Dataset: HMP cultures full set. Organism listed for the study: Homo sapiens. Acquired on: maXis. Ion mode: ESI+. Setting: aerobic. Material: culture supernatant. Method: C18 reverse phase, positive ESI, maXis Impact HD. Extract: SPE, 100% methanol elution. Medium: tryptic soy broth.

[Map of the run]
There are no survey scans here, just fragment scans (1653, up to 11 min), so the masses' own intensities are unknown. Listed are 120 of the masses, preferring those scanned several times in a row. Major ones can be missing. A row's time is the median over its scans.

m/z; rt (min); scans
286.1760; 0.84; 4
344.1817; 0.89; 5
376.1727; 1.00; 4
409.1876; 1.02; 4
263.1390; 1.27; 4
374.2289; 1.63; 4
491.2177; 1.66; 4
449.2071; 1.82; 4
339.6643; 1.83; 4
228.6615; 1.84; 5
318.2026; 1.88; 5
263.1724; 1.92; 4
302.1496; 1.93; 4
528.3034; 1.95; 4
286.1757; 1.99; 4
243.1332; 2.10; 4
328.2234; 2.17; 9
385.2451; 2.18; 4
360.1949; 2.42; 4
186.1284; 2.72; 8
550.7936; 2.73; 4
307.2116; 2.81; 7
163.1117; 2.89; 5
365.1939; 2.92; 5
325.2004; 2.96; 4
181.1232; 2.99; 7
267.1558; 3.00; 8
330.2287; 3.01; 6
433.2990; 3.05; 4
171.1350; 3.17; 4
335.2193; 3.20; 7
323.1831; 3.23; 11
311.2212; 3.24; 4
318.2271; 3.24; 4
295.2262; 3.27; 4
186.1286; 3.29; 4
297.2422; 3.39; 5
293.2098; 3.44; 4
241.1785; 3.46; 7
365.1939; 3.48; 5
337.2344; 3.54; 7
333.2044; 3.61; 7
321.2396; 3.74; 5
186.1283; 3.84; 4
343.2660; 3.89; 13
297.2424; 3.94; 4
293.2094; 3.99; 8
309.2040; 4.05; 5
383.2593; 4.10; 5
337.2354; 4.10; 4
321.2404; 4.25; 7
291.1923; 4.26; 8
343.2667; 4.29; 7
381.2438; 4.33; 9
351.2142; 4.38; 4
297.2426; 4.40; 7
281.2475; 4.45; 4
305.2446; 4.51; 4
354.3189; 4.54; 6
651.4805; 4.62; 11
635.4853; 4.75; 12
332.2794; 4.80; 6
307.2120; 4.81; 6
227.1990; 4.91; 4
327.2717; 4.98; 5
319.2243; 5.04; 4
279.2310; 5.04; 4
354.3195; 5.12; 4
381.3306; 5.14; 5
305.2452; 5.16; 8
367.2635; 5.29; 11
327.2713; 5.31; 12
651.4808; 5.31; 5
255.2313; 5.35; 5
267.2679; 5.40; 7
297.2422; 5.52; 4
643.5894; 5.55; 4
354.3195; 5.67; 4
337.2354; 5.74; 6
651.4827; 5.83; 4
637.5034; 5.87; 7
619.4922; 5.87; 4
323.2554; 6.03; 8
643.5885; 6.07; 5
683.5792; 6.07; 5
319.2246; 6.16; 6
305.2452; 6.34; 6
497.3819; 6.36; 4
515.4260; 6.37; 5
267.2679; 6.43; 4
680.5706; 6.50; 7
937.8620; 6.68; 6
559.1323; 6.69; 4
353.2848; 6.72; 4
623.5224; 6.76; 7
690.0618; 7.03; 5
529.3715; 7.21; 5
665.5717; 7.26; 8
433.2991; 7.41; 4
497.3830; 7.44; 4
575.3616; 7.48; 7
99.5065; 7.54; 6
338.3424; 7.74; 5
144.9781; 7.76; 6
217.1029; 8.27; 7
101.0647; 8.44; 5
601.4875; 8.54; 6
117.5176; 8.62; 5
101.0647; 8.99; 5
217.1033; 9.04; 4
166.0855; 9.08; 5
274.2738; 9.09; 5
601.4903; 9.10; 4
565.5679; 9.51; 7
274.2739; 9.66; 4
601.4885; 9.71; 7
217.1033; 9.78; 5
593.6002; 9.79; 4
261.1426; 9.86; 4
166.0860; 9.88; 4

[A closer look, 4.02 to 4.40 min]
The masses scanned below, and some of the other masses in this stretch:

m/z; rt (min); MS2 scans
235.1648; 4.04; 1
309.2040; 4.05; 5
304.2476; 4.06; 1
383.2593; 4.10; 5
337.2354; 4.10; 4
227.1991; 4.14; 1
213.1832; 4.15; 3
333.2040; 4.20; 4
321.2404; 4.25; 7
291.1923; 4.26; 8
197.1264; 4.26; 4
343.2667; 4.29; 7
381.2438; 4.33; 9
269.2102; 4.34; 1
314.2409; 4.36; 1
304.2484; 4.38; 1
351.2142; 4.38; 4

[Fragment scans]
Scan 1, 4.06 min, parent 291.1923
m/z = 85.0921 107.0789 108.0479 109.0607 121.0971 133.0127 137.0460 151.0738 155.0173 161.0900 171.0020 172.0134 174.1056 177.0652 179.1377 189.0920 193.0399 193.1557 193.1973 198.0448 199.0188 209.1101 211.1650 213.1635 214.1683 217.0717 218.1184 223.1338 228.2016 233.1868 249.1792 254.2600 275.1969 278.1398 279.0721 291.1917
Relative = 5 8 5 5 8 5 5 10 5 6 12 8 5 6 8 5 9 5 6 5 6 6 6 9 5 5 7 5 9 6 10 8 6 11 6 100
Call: The ion is C16H28NaO3+. Another ion of the same compound would help confirm this.

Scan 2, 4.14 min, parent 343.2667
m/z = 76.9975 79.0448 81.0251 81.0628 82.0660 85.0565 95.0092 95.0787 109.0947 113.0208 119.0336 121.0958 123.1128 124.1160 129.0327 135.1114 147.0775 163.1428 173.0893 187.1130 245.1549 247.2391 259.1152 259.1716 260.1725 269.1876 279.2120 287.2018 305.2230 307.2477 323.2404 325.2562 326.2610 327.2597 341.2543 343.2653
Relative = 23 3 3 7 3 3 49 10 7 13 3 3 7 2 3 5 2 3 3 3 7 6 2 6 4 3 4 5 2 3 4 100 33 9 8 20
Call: Neutral losses: H2O to 325.2562. Small ions: 135.1114 C5H15N2O2+. No confident formula. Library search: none.

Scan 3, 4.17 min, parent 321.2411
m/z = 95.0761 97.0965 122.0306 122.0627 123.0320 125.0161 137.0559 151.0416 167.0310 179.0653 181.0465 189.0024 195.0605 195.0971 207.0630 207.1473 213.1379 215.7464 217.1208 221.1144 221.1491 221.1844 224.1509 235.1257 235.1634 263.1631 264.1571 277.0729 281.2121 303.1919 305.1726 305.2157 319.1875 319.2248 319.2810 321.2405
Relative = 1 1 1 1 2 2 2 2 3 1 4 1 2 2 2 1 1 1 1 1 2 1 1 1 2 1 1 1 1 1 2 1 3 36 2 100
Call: Best ion formula, uncertain: C18H34NaO3+. Another ion of the same compound would help confirm this.

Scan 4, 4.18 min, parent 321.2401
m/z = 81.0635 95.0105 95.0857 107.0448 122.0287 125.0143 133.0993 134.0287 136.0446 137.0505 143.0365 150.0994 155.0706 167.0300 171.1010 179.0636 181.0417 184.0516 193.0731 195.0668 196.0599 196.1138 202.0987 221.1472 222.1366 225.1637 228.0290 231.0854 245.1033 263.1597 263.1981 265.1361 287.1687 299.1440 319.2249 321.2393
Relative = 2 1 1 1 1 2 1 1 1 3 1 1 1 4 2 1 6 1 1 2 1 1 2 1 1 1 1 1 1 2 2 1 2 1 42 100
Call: The ion is C18H34NaO3+. Another ion of the same compound would help confirm this.

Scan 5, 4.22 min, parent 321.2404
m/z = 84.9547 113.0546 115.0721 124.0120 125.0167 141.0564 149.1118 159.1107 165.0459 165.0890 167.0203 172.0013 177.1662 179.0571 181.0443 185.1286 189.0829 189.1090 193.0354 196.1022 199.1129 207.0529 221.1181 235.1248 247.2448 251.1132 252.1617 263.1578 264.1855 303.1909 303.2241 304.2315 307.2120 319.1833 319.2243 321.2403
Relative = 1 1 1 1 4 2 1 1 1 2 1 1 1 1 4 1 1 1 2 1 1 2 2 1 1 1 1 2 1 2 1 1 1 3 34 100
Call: Best ion formula, uncertain: C18H34NaO3+. Another ion of the same compound would help confirm this.

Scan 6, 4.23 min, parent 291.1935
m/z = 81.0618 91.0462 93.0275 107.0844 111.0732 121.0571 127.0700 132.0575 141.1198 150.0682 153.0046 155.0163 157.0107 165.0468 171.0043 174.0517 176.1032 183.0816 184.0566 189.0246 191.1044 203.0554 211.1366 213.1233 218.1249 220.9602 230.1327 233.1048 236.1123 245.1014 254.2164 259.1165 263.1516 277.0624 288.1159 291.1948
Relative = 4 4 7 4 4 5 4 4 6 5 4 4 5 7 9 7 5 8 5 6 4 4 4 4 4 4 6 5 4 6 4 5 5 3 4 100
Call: Best ion formula, uncertain: C18H27O3+. This scan alone may not settle the call.

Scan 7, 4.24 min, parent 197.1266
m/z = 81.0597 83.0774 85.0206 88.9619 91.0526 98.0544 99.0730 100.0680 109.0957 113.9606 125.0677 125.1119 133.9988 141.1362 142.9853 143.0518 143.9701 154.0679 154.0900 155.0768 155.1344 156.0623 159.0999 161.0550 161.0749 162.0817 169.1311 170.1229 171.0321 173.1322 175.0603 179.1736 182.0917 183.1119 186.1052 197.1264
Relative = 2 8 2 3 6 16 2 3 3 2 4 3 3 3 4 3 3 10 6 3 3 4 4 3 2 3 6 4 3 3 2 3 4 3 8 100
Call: Best ion formula, uncertain: C10H17N2O2+. This scan alone may not settle the call.

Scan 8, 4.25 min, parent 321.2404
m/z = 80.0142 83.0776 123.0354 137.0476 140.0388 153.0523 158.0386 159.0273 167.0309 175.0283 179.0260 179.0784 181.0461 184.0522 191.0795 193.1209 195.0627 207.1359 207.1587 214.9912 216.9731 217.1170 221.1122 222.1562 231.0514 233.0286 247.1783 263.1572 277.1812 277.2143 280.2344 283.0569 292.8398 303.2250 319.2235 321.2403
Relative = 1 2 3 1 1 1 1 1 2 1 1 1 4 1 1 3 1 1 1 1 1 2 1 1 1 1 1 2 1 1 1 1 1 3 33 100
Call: Best ion formula, uncertain: C18H34NaO3+. Another ion of the same compound would help confirm this.

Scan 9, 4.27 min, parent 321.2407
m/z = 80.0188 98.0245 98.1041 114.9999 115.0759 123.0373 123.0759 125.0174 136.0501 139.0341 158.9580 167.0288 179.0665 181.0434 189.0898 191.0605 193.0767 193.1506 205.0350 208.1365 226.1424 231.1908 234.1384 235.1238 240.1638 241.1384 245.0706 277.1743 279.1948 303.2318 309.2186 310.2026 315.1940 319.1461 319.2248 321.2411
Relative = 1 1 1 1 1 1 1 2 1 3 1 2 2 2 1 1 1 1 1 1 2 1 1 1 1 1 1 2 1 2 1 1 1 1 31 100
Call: Tentative formulas, best first: C20H33O3+ 0.23. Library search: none.

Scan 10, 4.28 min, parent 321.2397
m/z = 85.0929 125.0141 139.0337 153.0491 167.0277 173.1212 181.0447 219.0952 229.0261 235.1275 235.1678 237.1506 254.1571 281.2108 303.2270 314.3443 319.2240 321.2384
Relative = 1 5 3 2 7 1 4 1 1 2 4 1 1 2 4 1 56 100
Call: Tentative formulas, best first: C15H33N2O5+ 0.46. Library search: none.

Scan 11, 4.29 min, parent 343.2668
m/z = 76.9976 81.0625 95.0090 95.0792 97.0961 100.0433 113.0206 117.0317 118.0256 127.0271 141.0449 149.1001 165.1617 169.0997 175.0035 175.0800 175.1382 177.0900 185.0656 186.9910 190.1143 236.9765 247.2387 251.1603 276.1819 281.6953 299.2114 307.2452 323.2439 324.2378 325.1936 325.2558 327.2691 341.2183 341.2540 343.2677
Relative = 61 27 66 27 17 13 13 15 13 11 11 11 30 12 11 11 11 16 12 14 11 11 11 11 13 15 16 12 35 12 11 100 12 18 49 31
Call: Neutral losses: H2O to 325.2558, 2 H2O to 307.2452. No confident formula. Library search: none.

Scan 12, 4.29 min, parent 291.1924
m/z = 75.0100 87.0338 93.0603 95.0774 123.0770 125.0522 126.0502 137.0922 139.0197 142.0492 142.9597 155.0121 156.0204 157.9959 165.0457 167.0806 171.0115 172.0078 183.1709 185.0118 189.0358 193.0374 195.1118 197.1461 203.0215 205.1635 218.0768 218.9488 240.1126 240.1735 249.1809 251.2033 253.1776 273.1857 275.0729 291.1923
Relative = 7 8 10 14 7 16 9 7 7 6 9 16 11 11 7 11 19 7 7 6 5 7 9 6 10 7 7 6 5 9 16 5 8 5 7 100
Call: Neutral losses: C2H2O to 249.1809. No confident formula. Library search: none.

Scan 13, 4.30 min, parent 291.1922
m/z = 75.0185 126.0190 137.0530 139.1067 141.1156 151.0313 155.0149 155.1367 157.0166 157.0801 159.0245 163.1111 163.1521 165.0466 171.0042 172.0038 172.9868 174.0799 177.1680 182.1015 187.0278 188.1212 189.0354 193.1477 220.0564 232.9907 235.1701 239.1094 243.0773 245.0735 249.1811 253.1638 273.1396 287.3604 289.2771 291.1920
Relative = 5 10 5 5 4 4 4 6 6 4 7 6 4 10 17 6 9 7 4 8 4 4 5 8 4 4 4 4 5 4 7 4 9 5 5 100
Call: Neutral losses: C2H2O to 249.1811. No confident formula. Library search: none.

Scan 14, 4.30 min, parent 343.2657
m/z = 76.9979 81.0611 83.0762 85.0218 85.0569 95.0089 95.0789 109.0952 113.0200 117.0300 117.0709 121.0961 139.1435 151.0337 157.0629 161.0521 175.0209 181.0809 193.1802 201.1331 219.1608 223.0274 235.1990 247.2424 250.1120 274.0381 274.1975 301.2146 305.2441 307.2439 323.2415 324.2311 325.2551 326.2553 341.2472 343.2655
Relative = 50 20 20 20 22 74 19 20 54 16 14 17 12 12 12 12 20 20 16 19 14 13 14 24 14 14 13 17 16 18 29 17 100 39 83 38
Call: Neutral losses: H2O to 325.2551, 2 H2O to 307.2439. Small ions: 121.0961 C4H13N2O2+. No confident formula. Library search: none.

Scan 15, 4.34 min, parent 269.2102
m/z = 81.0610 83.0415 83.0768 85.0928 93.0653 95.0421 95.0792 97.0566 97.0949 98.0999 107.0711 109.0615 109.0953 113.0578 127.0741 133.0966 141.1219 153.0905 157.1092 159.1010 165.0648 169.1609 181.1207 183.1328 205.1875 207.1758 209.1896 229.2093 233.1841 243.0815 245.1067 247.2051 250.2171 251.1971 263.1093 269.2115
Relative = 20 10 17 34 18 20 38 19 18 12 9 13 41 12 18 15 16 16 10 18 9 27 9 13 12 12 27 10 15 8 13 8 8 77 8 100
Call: Best ion formula, uncertain: C16H29O3+. Much of the strong signal is not assigned to this ion.

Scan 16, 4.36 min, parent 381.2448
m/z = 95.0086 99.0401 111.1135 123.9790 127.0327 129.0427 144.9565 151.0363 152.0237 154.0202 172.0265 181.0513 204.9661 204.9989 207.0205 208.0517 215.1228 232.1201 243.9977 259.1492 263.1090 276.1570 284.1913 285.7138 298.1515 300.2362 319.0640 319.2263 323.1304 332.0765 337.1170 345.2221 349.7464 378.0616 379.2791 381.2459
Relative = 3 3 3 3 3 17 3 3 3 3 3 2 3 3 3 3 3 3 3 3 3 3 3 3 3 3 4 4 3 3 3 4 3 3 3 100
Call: Neutral losses: 2 H2O to 345.2221. No confident formula. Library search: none.

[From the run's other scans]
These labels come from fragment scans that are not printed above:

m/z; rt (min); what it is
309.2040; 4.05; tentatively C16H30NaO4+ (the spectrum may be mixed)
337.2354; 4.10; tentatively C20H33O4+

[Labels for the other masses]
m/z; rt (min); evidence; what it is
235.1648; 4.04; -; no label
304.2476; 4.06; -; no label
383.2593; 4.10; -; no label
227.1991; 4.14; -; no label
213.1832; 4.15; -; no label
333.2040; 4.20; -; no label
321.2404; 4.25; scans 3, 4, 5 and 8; tentatively C18H34NaO3+
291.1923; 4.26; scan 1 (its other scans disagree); probably C16H28NaO3+
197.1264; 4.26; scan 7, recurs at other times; tentatively C10H17N2O2+ (perhaps background, or a peak's tail)
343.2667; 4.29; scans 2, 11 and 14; no label
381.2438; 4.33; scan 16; no label
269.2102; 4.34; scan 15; tentatively C16H29O3+ (the spectrum may be mixed)
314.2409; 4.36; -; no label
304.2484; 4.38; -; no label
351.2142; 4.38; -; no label